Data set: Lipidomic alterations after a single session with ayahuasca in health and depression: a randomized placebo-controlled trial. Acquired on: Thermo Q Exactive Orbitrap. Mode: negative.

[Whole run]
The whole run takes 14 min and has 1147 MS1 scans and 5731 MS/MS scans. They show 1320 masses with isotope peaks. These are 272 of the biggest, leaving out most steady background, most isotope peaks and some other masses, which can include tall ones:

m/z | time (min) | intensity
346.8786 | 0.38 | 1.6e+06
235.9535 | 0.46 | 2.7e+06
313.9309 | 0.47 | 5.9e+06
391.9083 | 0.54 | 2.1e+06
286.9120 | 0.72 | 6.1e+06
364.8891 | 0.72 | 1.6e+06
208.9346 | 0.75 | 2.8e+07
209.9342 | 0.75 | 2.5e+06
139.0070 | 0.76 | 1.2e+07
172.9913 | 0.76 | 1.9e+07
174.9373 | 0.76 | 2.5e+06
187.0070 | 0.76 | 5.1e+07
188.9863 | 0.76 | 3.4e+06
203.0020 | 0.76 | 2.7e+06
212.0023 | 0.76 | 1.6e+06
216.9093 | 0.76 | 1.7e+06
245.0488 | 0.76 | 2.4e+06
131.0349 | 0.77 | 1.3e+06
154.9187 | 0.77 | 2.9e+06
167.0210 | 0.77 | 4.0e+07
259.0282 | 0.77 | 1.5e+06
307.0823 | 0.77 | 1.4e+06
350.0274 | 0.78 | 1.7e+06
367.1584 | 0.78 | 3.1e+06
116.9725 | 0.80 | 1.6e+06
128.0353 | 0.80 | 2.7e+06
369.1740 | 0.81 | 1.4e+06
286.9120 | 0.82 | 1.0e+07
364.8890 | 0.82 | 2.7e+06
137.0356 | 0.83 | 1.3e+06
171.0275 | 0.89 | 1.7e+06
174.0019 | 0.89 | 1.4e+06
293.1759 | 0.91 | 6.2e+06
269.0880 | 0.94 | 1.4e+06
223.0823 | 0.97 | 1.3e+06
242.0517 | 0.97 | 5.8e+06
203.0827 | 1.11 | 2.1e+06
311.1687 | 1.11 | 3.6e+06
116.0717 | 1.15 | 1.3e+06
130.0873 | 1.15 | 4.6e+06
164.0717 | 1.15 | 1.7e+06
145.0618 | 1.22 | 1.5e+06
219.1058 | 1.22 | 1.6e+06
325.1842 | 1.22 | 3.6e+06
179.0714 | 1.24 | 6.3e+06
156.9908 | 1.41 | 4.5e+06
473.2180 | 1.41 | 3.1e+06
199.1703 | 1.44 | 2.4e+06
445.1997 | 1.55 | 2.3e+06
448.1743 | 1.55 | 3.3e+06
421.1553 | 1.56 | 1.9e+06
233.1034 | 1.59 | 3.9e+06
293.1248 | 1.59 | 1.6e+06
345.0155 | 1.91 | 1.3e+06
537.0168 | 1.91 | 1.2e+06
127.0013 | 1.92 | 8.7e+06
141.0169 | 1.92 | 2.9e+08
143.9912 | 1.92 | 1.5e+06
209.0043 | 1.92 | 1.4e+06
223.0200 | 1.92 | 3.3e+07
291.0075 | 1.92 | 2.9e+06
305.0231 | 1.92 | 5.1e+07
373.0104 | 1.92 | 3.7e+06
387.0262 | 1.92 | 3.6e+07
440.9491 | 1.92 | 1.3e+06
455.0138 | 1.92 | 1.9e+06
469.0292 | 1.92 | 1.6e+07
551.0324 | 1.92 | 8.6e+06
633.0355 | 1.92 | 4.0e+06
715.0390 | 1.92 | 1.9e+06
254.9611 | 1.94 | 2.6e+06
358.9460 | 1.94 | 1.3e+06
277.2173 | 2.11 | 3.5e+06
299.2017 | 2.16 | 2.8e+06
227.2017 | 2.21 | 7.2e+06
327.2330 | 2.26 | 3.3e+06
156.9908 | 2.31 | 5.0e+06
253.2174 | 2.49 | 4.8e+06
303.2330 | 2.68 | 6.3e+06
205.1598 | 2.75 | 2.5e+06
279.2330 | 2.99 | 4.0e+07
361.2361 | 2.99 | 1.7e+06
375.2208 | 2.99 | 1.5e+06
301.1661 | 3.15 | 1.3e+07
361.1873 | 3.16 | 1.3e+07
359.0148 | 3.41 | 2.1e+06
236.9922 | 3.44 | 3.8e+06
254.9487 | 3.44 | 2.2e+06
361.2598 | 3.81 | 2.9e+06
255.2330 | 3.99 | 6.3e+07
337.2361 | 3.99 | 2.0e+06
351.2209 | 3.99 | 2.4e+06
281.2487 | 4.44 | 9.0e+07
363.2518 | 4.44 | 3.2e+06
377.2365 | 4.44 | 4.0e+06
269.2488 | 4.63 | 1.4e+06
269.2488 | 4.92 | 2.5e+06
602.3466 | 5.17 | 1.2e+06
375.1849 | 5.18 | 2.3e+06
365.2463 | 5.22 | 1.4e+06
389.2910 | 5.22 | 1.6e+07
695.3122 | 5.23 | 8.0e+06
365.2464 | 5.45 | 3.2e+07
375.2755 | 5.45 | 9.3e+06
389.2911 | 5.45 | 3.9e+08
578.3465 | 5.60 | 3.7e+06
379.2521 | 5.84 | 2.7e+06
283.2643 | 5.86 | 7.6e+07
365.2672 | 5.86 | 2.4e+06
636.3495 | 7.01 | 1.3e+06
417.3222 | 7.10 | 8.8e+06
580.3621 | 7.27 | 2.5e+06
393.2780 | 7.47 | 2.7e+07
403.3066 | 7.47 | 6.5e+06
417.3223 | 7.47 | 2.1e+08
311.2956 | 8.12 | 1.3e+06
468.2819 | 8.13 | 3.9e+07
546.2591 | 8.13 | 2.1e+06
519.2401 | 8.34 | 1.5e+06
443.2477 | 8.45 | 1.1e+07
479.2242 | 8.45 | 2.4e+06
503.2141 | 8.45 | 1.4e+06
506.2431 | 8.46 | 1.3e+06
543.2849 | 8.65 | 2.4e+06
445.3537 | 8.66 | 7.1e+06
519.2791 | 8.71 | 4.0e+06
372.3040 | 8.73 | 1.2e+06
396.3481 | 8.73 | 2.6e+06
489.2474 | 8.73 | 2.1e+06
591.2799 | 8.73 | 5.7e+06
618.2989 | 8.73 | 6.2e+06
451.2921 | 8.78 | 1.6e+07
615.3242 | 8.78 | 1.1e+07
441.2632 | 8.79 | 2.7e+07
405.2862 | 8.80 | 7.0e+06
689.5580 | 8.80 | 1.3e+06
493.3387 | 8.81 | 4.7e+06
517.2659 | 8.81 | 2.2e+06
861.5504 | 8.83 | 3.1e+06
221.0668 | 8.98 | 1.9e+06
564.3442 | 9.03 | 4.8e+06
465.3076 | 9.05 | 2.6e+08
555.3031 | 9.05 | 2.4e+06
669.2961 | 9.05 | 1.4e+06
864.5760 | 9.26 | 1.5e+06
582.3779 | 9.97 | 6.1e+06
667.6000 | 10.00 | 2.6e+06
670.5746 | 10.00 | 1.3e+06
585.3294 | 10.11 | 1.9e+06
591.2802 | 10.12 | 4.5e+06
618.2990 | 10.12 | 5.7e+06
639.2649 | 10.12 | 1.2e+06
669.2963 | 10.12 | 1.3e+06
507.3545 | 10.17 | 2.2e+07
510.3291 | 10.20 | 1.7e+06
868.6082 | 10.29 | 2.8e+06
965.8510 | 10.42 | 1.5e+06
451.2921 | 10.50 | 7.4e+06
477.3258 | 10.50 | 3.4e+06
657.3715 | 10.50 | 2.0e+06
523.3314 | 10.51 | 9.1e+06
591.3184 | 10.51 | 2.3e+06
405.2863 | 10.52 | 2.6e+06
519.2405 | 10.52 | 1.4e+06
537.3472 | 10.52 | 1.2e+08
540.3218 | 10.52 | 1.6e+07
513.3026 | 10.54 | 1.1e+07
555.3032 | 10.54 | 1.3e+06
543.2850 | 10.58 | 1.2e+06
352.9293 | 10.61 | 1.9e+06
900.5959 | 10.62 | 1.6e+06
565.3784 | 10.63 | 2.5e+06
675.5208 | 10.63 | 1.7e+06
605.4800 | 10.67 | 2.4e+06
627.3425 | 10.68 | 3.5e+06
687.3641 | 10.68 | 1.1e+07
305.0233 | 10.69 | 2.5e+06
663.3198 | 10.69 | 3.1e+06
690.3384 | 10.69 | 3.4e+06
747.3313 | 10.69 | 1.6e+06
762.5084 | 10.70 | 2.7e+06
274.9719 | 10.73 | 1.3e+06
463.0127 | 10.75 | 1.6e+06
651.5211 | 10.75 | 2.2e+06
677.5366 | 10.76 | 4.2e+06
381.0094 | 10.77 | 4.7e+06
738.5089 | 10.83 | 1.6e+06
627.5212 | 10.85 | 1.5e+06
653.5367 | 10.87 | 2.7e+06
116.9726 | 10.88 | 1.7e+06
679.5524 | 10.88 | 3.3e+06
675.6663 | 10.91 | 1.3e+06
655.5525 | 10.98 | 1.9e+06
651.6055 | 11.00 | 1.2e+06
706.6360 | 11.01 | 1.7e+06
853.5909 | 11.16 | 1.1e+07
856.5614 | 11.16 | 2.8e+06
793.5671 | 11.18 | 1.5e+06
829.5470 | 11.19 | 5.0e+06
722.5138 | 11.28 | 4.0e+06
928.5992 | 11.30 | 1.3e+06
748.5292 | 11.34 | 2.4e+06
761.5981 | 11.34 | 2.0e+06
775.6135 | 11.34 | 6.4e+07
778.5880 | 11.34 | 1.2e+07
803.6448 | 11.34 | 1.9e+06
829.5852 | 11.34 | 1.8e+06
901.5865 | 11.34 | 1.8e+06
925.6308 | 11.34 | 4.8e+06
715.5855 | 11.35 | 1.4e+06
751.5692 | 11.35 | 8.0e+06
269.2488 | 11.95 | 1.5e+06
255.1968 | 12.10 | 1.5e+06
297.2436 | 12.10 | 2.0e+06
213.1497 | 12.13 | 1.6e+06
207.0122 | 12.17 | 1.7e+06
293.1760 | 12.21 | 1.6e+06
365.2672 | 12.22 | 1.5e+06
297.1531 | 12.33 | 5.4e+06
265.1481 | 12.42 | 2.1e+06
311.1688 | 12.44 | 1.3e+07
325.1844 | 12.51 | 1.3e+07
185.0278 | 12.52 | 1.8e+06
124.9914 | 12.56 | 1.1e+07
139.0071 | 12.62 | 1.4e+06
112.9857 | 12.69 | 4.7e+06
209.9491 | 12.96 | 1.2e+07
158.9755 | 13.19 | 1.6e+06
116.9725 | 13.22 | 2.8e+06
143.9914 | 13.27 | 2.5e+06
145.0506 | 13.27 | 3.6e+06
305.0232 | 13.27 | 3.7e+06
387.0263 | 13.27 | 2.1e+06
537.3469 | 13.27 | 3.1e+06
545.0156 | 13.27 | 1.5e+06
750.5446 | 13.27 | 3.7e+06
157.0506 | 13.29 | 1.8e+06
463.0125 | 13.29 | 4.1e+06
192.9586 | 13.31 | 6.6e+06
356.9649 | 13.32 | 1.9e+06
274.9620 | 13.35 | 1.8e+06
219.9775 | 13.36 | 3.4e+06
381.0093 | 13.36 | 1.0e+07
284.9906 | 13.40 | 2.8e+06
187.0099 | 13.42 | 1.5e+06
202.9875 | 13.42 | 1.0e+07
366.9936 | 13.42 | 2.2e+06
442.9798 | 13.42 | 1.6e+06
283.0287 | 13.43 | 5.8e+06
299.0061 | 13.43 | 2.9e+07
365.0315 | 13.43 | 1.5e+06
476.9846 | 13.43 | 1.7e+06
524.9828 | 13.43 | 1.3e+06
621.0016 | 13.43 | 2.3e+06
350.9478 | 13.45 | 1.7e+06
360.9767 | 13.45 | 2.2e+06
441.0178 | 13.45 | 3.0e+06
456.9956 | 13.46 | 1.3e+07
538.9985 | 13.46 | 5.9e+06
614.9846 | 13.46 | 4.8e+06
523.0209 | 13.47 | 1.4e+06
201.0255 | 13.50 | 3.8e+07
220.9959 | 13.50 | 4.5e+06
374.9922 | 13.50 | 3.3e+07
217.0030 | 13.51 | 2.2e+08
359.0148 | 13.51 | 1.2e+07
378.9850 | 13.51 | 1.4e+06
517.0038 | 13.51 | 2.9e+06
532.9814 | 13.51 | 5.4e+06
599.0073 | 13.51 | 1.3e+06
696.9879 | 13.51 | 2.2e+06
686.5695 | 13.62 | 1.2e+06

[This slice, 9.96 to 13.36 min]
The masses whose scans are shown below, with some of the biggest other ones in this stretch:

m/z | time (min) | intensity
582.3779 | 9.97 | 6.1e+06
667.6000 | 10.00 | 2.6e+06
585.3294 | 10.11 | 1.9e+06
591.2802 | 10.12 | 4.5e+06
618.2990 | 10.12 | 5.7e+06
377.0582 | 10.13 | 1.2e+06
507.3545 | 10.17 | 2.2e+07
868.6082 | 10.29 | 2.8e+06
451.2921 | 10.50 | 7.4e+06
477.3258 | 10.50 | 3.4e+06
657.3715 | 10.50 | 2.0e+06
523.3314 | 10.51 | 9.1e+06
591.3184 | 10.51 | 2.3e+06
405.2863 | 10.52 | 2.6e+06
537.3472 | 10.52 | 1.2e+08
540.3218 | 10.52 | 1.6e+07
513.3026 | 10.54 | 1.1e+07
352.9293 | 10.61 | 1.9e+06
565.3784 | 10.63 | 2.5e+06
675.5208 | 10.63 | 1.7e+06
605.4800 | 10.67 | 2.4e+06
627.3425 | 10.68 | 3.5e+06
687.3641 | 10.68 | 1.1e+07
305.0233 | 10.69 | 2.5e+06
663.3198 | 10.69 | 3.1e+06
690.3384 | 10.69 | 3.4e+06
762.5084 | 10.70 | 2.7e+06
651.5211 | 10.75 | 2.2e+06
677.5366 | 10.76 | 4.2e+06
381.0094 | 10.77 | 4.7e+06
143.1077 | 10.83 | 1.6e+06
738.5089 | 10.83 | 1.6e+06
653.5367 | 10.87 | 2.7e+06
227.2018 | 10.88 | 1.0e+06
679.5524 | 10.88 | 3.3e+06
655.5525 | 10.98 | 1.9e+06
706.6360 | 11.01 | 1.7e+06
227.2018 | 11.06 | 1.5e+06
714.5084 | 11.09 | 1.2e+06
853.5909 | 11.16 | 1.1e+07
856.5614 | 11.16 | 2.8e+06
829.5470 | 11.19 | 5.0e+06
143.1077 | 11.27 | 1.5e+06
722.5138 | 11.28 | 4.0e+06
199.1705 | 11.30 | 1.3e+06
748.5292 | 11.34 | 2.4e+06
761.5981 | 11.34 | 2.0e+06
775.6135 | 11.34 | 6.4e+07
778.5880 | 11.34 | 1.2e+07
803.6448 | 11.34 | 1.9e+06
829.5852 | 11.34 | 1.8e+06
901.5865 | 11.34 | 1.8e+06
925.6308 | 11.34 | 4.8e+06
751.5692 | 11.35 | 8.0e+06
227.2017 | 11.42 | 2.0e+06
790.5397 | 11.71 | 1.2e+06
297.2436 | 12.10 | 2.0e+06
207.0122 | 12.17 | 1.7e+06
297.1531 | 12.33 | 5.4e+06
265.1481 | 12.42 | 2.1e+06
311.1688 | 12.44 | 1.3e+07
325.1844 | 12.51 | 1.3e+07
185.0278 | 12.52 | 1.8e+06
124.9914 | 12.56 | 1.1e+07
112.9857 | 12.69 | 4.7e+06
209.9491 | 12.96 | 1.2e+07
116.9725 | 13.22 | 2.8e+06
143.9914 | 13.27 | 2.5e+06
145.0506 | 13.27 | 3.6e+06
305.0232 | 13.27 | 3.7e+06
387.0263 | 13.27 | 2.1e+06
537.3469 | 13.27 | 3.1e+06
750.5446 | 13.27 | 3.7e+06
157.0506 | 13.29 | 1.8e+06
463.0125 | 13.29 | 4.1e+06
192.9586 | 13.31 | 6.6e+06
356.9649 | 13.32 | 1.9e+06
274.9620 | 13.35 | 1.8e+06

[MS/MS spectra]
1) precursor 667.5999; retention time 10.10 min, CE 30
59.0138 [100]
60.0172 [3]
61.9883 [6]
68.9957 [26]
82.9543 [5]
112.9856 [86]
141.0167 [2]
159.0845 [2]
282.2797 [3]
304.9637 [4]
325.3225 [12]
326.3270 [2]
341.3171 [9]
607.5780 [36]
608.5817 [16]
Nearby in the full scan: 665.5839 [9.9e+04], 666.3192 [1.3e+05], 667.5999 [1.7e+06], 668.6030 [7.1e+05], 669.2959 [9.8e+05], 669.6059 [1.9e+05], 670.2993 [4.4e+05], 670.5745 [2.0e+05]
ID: Mass differences fit C2H4O2 to 607.5780. Low-mass fragments fit 59.0138 C2H3O2-. No confident formula. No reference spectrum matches.

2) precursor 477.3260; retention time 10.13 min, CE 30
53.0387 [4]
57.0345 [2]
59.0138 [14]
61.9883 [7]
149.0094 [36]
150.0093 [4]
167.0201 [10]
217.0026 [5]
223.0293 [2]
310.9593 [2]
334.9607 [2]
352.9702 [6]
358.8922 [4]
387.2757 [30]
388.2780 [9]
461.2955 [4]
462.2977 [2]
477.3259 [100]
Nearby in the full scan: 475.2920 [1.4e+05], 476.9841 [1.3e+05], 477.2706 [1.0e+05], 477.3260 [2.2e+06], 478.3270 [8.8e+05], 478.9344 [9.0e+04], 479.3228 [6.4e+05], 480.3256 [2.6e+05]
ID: Low-mass fragments fit 59.0138 C2H3O2-, 57.0345 C3H5O-. Tentative formulas, best first: C25H49O6S- 0.17. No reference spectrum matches.

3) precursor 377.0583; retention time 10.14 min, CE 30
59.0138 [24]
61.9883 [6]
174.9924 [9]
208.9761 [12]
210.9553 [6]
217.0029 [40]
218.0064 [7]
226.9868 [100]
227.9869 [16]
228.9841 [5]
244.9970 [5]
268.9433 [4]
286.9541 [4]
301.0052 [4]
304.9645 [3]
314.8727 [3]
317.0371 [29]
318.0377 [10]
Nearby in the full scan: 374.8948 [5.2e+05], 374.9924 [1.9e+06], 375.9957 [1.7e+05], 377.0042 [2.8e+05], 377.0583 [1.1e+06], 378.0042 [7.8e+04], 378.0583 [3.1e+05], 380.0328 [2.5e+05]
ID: Mass differences fit C2H4O2 to 317.0371. Low-mass fragments fit 59.0138 C2H3O2-. No confident formula. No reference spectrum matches.

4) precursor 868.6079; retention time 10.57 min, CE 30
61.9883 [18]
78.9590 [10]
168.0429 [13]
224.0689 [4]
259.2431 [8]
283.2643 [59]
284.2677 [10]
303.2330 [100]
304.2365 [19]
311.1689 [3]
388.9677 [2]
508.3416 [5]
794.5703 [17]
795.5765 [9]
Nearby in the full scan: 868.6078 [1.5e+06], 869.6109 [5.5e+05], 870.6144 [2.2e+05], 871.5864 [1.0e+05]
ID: [M+CH3COO]- of PC 18:0_20:4, C46H84NO8P (rule-based lipid annotation).
Peaks:
78.9590 O3P-
168.0429 C4H11NO4P-
224.0689 C7H15NO5P-
259.2431 C19H31-
283.2643 C18H35O2-
303.2330 C20H31O2-
508.3416 C25H51NO7P-
794.5703 C45H81NO8P-

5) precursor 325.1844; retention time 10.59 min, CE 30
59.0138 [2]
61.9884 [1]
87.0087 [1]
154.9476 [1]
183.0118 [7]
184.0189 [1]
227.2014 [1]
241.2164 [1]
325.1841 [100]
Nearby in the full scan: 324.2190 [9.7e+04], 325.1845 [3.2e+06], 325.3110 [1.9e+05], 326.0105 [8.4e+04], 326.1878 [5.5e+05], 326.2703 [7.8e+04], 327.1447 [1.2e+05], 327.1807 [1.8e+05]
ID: Composition C18H29O3S-; not identified further. Confidence 1.00. Likely class: Benzene and substituted derivatives.
Peaks:
59.0138 C2H3O2-
87.0087 C3H3O3-
183.0118 C8H7O3S-
227.2014 C14H27O2-
325.1841 C18H29O3S- (precursor)

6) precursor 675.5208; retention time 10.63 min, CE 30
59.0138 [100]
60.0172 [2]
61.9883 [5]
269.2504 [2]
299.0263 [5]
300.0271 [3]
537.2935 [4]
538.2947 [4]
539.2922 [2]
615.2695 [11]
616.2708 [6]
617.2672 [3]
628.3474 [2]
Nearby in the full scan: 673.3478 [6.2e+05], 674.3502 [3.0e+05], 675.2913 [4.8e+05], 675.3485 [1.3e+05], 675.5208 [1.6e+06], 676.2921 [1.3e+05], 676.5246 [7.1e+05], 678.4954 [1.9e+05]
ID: Ion formula probably C41H71O7-. Confidence 0.75.
Peaks:
59.0138 C2H3O2-

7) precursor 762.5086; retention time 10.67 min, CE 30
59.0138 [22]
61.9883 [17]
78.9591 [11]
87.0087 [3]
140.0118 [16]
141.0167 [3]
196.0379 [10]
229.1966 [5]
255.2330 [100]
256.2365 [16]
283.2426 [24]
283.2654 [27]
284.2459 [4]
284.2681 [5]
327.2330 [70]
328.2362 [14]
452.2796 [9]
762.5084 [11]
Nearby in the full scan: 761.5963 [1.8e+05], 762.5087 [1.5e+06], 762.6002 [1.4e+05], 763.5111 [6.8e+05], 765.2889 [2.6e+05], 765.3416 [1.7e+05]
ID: [M-H]- of PE 16:0_22:6, C43H74NO8P (rule-based lipid annotation).
Peaks:
59.0138 C2H3O2-
78.9591 O3P-
140.0118 C2H7NO4P-
196.0379 C5H11NO5P-
229.1966 C17H25-
255.2330 C16H31O2-
283.2426 C21H31-
327.2330 C22H31O2-
762.5084 C43H73NO8P- (precursor)

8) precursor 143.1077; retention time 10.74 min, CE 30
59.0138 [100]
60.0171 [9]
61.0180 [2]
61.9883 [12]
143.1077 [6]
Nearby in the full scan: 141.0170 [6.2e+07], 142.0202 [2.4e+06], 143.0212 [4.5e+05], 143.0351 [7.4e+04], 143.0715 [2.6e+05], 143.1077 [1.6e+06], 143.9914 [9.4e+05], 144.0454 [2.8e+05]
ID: Composition C8H15O2-; not identified further. Confidence 0.99.
Peaks:
59.0138 C2H3O2-
143.1077 C8H15O2- (precursor)

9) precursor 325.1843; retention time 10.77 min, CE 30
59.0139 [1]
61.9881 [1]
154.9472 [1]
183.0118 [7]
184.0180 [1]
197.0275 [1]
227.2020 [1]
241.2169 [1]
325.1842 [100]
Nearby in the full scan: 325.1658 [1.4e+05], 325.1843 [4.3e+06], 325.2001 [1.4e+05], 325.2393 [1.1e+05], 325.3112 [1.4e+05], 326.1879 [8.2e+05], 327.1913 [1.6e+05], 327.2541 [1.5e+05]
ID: Composition C18H29O3S-; not identified further. Confidence 1.00. Likely class: Benzene and substituted derivatives.
Peaks:
59.0139 C2H3O2-
183.0118 C8H7O3S-
197.0275 C9H9O3S-
227.2020 C14H27O2-
325.1842 C18H29O3S- (precursor)

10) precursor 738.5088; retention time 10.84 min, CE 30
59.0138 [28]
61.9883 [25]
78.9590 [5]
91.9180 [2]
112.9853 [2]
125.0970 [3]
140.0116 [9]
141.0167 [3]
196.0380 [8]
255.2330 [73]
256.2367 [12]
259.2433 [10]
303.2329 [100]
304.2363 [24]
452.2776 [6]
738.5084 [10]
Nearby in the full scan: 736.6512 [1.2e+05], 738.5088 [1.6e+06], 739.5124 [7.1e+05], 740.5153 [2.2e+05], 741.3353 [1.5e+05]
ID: [M-H]- of PE 16:0_20:4, C41H74NO8P (rule-based lipid annotation). Double-bond positions are not determined.
Peaks:
59.0138 C2H3O2-
78.9590 O3P-
140.0116 C2H7NO4P-
196.0380 C5H11NO5P-
255.2330 C16H31O2-
259.2433 C19H31-
303.2329 C20H31O2-
452.2776 C21H43NO7P-
738.5084 C41H73NO8P- (precursor)

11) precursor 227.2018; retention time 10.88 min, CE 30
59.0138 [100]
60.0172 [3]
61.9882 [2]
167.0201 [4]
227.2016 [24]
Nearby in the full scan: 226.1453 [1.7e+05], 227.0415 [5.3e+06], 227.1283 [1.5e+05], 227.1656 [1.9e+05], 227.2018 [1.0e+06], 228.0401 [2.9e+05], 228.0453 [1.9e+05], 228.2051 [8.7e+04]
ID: C14H27O2-; most likely C14H28O2 as [M-H]-. No structure assigned. Confidence 0.98. Likely class: Fatty Acyls.
Peaks:
59.0138 C2H3O2-
227.2016 C14H27O2- (precursor)
Chance of each structure for C14H28O2 [M-H]-:
Dodecyl acetate, CCCCCCCCCCCCOC(C)=O (45%)
none of these (55%)

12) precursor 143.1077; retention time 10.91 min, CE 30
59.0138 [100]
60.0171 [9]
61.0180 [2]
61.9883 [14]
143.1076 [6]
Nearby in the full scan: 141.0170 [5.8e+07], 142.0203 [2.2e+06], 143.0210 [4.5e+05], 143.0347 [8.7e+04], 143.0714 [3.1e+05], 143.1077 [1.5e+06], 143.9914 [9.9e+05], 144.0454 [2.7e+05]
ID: Composition C8H15O2-; not identified further. Confidence 0.99.
Peaks:
59.0138 C2H3O2-
143.1076 C8H15O2- (precursor)

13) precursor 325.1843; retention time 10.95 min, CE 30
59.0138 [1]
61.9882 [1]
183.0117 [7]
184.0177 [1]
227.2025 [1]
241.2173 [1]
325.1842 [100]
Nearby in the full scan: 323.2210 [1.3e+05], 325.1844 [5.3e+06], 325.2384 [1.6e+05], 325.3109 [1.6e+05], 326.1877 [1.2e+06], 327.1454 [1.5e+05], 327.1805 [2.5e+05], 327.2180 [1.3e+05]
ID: C18H29O3S-; most likely C18H30O3S as [M-H]-. No structure assigned. Confidence 0.99. Likely class: Benzene and substituted derivatives.
Peaks:
59.0138 C2H3O2-
183.0117 C8H7O3S-
227.2025 C14H27O2-
325.1842 C18H29O3S- (precursor)
Chance of each structure for C18H30O3S [M-H]-:
4-dodecan-3-ylbenzenesulfonic acid, CCCCCCCCCC(CC)c1ccc(S(=O)(=O)O)cc1 (17%)
4-dodecan-2-ylbenzenesulfonic acid, CCCCCCCCCCC(C)c1ccc(S(=O)(=O)O)cc1 (11%)
Dodecylbenzenesulfonic acid, CCCCCCCCCCCCc1ccc(S(=O)(=O)O)cc1 (11%)
4-dodecan-4-ylbenzenesulfonic acid, CCCCCCCCC(CCC)c1ccc(S(=O)(=O)O)cc1 (4%)
4-dodecan-5-ylbenzenesulfonic acid, CCCCCCCC(CCCC)c1ccc(S(=O)(=O)O)cc1 (3%)
none of these (54%)

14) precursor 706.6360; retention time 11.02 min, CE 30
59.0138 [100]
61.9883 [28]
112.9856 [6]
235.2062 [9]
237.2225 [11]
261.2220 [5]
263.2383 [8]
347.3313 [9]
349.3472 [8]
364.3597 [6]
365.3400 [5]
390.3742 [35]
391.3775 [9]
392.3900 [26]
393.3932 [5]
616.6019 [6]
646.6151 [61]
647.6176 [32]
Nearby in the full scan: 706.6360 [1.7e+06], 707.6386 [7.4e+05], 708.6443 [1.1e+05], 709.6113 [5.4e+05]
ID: Composition C44H84NO5-; not identified further. Confidence 0.99. Likely class: Sphingolipids.
Peaks:
59.0138 C2H3O2-
235.2062 C16H27O-
237.2225 C16H29O-
261.2220 C18H29O-
263.2383 C18H31O-
347.3313 C24H43O-
349.3472 C24H45O-
364.3597 C24H46NO-
390.3742 C26H48NO-
392.3900 C26H50NO-
616.6019 C41H78NO2-
646.6151 C42H80NO3-

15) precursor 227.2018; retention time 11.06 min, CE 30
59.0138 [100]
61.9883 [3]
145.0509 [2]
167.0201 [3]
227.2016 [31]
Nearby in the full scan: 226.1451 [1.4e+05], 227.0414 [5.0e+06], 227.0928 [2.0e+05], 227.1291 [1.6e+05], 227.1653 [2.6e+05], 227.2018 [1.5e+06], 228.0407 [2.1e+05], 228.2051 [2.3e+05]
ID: C14H27O2-; most likely C14H28O2 as [M-H]-. No structure assigned. Confidence 0.98. Likely class: Fatty Acyls.
Peaks:
59.0138 C2H3O2-
227.2016 C14H27O2- (precursor)
Chance of each structure for C14H28O2 [M-H]-:
Dodecyl acetate, CCCCCCCCCCCCOC(C)=O (45%)
none of these (55%)

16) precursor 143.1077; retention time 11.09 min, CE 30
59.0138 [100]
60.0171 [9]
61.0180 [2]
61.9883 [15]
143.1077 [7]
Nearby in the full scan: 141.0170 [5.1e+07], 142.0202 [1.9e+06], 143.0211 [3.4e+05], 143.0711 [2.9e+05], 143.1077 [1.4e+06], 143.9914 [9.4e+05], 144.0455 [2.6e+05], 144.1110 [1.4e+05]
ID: Composition C8H15O2-; not identified further. Confidence 0.99.
Peaks:
59.0138 C2H3O2-
143.1077 C8H15O2- (precursor)

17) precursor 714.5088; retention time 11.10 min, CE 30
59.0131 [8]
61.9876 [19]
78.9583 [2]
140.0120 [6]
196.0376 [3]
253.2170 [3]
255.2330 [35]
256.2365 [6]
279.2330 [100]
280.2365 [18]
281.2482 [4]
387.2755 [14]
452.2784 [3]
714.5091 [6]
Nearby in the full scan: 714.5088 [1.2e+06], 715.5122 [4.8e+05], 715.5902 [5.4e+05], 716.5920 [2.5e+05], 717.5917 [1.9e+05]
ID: Lipid: PE 16:0_18:2 (C39H74NO8P, [M-H]-). Double-bond positions are not determined.
Peaks:
59.0131 C2H3O2-
140.0120 C2H7NO4P-
255.2330 C16H31O2-
279.2330 C18H31O2-
714.5091 C39H73NO8P- (precursor)

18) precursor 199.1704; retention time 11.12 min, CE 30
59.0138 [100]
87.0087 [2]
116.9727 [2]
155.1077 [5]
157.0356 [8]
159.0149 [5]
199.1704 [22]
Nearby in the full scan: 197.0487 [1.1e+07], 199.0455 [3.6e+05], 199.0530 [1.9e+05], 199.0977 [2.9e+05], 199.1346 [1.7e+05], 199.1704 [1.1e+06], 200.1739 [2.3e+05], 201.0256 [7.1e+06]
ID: C12H23O2-; most likely C12H24O2 as [M-H]-. No structure assigned. Confidence 0.99.
Peaks:
59.0138 C2H3O2-
155.1077 C9H15O2-
199.1704 C12H23O2- (precursor)
Chance of each structure for C12H24O2 [M-H]-:
Decyl acetate, CCCCCCCCCCOC(C)=O (30%)
Methyl undecanoate, CCCCCCCCCCC(=O)OC (5%)
Ethyl decanoate, CCCCCCCCCC(=O)OCC (4%)
Octyl isobutyrate, CCCCCCCCOC(=O)C(C)C (3%)
none of these (58%)

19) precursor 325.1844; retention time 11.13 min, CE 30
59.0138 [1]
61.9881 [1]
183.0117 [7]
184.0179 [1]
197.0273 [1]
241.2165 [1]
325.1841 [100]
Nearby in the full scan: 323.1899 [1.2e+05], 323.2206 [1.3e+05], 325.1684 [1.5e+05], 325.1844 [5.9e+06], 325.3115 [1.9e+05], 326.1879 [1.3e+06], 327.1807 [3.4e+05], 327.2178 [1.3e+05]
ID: Composition C18H29O3S-; not identified further. Confidence 1.00. Likely class: Benzene and substituted derivatives.
Peaks:
59.0138 C2H3O2-
183.0117 C8H7O3S-
197.0273 C9H9O3S-
325.1841 C18H29O3S- (precursor)

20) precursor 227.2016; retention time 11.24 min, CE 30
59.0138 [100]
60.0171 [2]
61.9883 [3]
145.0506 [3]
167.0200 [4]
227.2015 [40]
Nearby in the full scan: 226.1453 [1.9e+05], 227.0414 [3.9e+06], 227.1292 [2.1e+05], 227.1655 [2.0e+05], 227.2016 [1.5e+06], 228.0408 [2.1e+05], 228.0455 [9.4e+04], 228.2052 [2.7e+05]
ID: C14H27O2-; most likely C14H28O2 as [M-H]-. No structure assigned. Confidence 0.98. Likely class: Fatty Acyls.
Peaks:
59.0138 C2H3O2-
227.2015 C14H27O2- (precursor)
Chance of each structure for C14H28O2 [M-H]-:
Dodecyl acetate, CCCCCCCCCCCCOC(C)=O (45%)
none of these (55%)

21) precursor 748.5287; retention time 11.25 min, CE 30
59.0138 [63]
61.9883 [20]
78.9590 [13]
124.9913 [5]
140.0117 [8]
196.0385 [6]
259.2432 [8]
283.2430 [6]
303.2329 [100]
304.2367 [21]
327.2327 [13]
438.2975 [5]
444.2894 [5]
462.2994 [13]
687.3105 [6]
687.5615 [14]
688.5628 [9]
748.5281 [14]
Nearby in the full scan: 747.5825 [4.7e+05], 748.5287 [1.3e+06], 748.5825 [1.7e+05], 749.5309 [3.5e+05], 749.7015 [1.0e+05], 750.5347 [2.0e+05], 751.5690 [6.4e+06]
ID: Composition C43H75NO7P-; not identified further. Confidence 0.99. Likely class: Glycerophospholipids.
Peaks:
59.0138 C2H3O2-
78.9590 O3P-
140.0117 C2H7NO4P-
196.0385 C5H11NO5P-
259.2432 C19H31-
283.2430 C21H31-
303.2329 C20H31O2-
327.2327 C22H31O2-
444.2894 C23H43NO5P-
462.2994 C23H45NO6P-
748.5281 C43H75NO7P- (precursor)

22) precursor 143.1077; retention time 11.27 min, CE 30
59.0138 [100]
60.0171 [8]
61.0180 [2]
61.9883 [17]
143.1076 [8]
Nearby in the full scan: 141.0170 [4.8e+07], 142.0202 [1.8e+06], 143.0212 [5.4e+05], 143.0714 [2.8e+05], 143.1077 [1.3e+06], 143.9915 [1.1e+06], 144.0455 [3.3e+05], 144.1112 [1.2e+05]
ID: Composition C8H15O2-; not identified further. Confidence 0.99.
Peaks:
59.0138 C2H3O2-
143.1076 C8H15O2- (precursor)

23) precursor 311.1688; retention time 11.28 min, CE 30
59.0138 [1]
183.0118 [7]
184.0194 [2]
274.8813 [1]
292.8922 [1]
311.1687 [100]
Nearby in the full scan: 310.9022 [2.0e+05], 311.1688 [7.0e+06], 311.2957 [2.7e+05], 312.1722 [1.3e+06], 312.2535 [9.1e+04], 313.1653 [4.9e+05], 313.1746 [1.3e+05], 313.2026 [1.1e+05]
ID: Composition C17H27O3S-; not identified further. Confidence 0.99. Likely class: Benzene and substituted derivatives.
Peaks:
59.0138 C2H3O2-
183.0118 C8H7O3S-
184.0194 C8H8O3S-•
311.1687 C17H27O3S- (precursor)

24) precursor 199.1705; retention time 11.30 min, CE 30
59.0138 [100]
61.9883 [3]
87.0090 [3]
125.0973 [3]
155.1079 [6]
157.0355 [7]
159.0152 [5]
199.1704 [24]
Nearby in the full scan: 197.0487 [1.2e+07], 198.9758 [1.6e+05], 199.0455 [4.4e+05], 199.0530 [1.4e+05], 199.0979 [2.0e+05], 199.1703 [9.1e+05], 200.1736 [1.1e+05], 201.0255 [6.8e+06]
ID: C12H23O2-; most likely C12H24O2 as [M-H]-. No structure assigned. Confidence 0.99.
Peaks:
59.0138 C2H3O2-
155.1079 C9H15O2-
199.1704 C12H23O2- (precursor)
Chance of each structure for C12H24O2 [M-H]-:
Decyl acetate, CCCCCCCCCCOC(C)=O (30%)
Methyl undecanoate, CCCCCCCCCCC(=O)OC (5%)
Ethyl decanoate, CCCCCCCCCC(=O)OCC (4%)
Octyl isobutyrate, CCCCCCCCOC(=O)C(C)C (3%)
none of these (58%)

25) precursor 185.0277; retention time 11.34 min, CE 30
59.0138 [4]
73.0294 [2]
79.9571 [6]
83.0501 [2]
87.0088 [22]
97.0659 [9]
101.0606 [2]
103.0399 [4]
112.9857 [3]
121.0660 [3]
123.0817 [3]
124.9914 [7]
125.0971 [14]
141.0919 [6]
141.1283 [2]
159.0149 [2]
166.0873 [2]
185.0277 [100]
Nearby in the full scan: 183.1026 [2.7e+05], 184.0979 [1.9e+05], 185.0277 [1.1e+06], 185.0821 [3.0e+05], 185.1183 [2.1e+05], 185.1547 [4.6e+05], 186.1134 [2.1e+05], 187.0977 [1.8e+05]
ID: C8H9O3S-; most likely C8H10O3S as [M-H]-. No structure assigned. Confidence 0.96. Likely class: Benzene and substituted derivatives.
Peaks:
59.0138 C2H3O2-
73.0294 C3H5O2-
83.0501 C5H7O-
87.0088 C3H3O3-
97.0659 C6H9O-
103.0399 C4H7O3-
121.0660 C8H9O-
185.0277 C8H9O3S- (precursor)
Chance of each structure for C8H10O3S [M-H]-:
4-ethylphenylsulfonic acid, CCc1ccc(S(=O)(=O)O)cc1 (10%)
2,4-Dimethylbenzenesulfonic acid, Cc1ccc(S(=O)(=O)O)c(C)c1 (4%)
none of these (86%)

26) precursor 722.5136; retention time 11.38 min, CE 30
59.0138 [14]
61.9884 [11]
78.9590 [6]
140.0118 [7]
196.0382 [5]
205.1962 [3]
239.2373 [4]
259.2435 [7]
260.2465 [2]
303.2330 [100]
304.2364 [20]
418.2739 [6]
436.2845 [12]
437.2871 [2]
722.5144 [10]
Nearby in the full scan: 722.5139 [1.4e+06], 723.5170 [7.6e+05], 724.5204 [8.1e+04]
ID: Composition C41H73NO7P-; not identified further. Confidence 1.00. Likely class: Glycerophospholipids.
Peaks:
59.0138 C2H3O2-
78.9590 O3P-
140.0118 C2H7NO4P-
196.0382 C5H11NO5P-
239.2373 C16H31O-
259.2435 C19H31-
303.2330 C20H31O2-
418.2739 C21H41NO5P-
436.2845 C21H43NO6P-
722.5144 C41H73NO7P- (precursor)

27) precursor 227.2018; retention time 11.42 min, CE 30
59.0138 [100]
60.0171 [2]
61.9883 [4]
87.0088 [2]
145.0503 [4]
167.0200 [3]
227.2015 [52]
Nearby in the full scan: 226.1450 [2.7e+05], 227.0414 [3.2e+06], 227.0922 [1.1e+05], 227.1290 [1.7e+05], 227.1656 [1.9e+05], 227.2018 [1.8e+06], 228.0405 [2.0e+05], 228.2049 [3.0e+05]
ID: C14H27O2-; most likely C14H28O2 as [M-H]-. No structure assigned. Confidence 0.98. Likely class: Fatty Acyls.
Peaks:
59.0138 C2H3O2-
227.2015 C14H27O2- (precursor)
Chance of each structure for C14H28O2 [M-H]-:
Dodecyl acetate, CCCCCCCCCCCCOC(C)=O (45%)
none of these (55%)

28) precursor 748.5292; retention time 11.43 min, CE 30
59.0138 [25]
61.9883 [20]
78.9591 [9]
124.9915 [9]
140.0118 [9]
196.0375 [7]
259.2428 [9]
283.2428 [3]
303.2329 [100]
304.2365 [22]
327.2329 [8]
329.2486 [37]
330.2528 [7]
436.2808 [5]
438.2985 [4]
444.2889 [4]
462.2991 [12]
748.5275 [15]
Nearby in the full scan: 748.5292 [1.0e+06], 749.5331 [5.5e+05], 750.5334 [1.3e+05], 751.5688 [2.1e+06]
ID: Composition C43H75NO7P-; not identified further. Confidence 0.99. Likely class: Glycerophospholipids.
Peaks:
59.0138 C2H3O2-
78.9591 O3P-
140.0118 C2H7NO4P-
196.0375 C5H11NO5P-
259.2428 C19H31-
303.2329 C20H31O2-
327.2329 C22H31O2-
329.2486 C22H33O2-
438.2985 C21H45NO6P-
462.2991 C23H45NO6P-
748.5275 C43H75NO7P- (precursor)

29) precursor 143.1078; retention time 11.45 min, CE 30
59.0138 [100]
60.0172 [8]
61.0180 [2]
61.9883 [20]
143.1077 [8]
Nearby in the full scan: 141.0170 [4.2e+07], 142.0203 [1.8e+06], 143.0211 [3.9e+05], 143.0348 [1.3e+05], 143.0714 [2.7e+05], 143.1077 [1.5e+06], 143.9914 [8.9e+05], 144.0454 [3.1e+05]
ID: Composition C8H15O2-; not identified further. Confidence 0.99.
Peaks:
59.0138 C2H3O2-
143.1077 C8H15O2- (precursor)

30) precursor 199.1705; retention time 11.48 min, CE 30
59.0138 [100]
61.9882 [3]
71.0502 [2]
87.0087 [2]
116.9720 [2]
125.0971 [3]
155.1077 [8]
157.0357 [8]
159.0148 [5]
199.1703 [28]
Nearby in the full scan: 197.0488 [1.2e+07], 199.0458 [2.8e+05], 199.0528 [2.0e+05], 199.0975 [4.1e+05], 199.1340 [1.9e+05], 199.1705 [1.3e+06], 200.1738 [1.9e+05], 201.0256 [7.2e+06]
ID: C12H23O2-; most likely C12H24O2 as [M-H]-. No structure assigned. Confidence 0.99.
Peaks:
59.0138 C2H3O2-
155.1077 C9H15O2-
199.1703 C12H23O2- (precursor)
Chance of each structure for C12H24O2 [M-H]-:
Decyl acetate, CCCCCCCCCCOC(C)=O (30%)
Methyl undecanoate, CCCCCCCCCCC(=O)OC (5%)
Ethyl decanoate, CCCCCCCCCC(=O)OCC (4%)
Octyl isobutyrate, CCCCCCCCOC(=O)C(C)C (3%)
none of these (58%)

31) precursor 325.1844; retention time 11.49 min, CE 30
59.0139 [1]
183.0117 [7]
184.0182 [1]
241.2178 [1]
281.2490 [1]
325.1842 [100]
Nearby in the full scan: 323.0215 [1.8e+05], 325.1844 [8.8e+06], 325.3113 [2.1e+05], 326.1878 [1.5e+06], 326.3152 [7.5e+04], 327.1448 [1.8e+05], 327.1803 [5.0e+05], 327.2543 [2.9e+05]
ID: C18H29O3S-; most likely C18H30O3S as [M-H]-. No structure assigned. Confidence 0.98. Likely class: Benzene and substituted derivatives.
Peaks:
59.0139 C2H3O2-
183.0117 C8H7O3S-
325.1842 C18H29O3S- (precursor)
Chance of each structure for C18H30O3S [M-H]-:
4-dodecan-3-ylbenzenesulfonic acid, CCCCCCCCCC(CC)c1ccc(S(=O)(=O)O)cc1 (17%)
4-dodecan-2-ylbenzenesulfonic acid, CCCCCCCCCCC(C)c1ccc(S(=O)(=O)O)cc1 (11%)
Dodecylbenzenesulfonic acid, CCCCCCCCCCCCc1ccc(S(=O)(=O)O)cc1 (11%)
4-dodecan-4-ylbenzenesulfonic acid, CCCCCCCCC(CCC)c1ccc(S(=O)(=O)O)cc1 (4%)
4-dodecan-5-ylbenzenesulfonic acid, CCCCCCCC(CCCC)c1ccc(S(=O)(=O)O)cc1 (3%)
none of these (54%)

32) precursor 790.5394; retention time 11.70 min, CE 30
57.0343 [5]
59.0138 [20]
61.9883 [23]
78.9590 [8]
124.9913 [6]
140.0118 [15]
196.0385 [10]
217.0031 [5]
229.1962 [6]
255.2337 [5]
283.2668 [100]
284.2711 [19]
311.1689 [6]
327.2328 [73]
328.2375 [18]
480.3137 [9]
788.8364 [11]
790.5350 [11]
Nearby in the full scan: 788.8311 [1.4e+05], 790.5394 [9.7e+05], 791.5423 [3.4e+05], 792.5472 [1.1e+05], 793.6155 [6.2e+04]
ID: Composition C45H77NO8P-; not identified further.

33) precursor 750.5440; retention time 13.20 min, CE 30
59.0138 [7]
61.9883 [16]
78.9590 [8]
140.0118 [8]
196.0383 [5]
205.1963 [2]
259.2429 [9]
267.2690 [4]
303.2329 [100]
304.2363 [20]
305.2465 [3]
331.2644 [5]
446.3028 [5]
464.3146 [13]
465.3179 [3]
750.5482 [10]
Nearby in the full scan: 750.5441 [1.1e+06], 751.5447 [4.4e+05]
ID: Composition C43H77NO7P-; not identified further. Confidence 1.00. Likely class: Glycerophospholipids.
Peaks:
59.0138 C2H3O2-
78.9590 O3P-
140.0118 C2H7NO4P-
196.0383 C5H11NO5P-
259.2429 C19H31-
303.2329 C20H31O2-
331.2644 C22H35O2-
446.3028 C23H45NO5P-
464.3146 C23H47NO6P-
750.5482 C43H77NO7P- (precursor)

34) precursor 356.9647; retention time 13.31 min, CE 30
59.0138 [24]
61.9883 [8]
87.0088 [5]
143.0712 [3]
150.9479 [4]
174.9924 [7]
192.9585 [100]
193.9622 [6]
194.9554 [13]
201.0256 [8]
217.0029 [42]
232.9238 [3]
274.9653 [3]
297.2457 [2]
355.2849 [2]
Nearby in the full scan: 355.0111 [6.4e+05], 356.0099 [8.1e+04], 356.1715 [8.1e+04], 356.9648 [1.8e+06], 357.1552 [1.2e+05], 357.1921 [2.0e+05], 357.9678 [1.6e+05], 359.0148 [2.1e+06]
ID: Low-mass fragments fit 87.0088 C3H3O3-, 59.0138 C2H3O2-. No confident formula. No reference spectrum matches.

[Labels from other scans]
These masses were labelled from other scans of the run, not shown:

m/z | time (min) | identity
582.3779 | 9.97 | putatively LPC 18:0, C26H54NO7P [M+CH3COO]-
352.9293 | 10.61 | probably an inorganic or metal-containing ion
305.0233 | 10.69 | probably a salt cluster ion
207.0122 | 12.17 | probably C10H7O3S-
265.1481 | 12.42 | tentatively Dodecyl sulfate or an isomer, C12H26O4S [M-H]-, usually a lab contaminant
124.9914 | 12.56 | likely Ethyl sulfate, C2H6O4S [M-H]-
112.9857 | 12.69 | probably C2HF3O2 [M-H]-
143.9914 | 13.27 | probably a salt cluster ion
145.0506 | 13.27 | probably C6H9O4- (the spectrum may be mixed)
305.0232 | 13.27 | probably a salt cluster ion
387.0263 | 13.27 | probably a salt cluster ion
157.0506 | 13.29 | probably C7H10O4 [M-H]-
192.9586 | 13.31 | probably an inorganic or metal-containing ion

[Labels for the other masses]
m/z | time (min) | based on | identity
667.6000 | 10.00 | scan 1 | no label
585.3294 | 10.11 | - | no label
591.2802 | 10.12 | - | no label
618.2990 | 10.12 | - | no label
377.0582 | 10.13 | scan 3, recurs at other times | no label (perhaps background, or a peak's tail)
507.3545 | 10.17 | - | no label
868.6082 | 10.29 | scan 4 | PC 18:0_20:4, C46H84NO8P [M+CH3COO]-
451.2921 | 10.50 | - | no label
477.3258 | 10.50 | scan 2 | no label
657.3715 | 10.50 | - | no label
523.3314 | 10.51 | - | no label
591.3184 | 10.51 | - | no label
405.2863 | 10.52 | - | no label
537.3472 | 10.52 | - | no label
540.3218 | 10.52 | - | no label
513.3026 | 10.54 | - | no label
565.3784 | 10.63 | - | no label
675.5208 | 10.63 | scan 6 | tentatively C41H71O7-
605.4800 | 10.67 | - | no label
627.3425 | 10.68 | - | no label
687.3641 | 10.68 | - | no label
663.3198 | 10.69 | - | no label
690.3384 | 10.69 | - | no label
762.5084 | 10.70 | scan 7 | PE 16:0_22:6, C43H74NO8P [M-H]-
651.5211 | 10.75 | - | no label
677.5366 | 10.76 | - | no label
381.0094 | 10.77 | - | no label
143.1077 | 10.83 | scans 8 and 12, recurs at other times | C8H15O2- (perhaps background, or a peak's tail)
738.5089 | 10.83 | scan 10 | PE 16:0_20:4, C41H74NO8P [M-H]-
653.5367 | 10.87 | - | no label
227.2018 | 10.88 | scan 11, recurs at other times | probably C14H28O2 [M-H]- (perhaps background, or a peak's tail)
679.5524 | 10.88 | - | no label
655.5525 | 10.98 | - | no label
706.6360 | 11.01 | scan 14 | C44H84NO5-
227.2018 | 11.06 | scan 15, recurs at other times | probably C14H28O2 [M-H]- (perhaps background, or a peak's tail)
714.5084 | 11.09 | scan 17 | PE 16:0_18:2, C39H74NO8P [M-H]-
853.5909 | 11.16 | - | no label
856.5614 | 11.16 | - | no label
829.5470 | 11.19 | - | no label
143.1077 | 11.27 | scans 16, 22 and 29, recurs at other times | C8H15O2- (perhaps background, or a peak's tail)
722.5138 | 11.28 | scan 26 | C41H73NO7P-
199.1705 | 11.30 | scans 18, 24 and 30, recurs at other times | probably C12H24O2 [M-H]- (perhaps background, or a peak's tail)
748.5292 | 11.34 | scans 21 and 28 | C43H75NO7P-
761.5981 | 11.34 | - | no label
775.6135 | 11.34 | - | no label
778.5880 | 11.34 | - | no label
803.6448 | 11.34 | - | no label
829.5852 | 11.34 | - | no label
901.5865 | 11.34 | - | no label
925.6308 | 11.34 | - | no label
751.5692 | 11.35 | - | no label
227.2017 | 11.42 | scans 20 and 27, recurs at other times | probably C14H28O2 [M-H]- (perhaps background, or a peak's tail)
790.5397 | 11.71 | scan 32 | probably C45H77NO8P-
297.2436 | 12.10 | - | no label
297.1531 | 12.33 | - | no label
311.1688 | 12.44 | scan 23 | C17H27O3S-
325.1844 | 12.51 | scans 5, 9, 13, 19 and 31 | probably C18H30O3S [M-H]-
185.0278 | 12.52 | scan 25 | probably C8H10O3S [M-H]-
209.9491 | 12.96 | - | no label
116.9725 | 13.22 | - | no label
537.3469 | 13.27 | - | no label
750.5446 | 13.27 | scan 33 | C43H77NO7P-
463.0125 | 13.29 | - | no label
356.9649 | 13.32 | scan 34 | no label
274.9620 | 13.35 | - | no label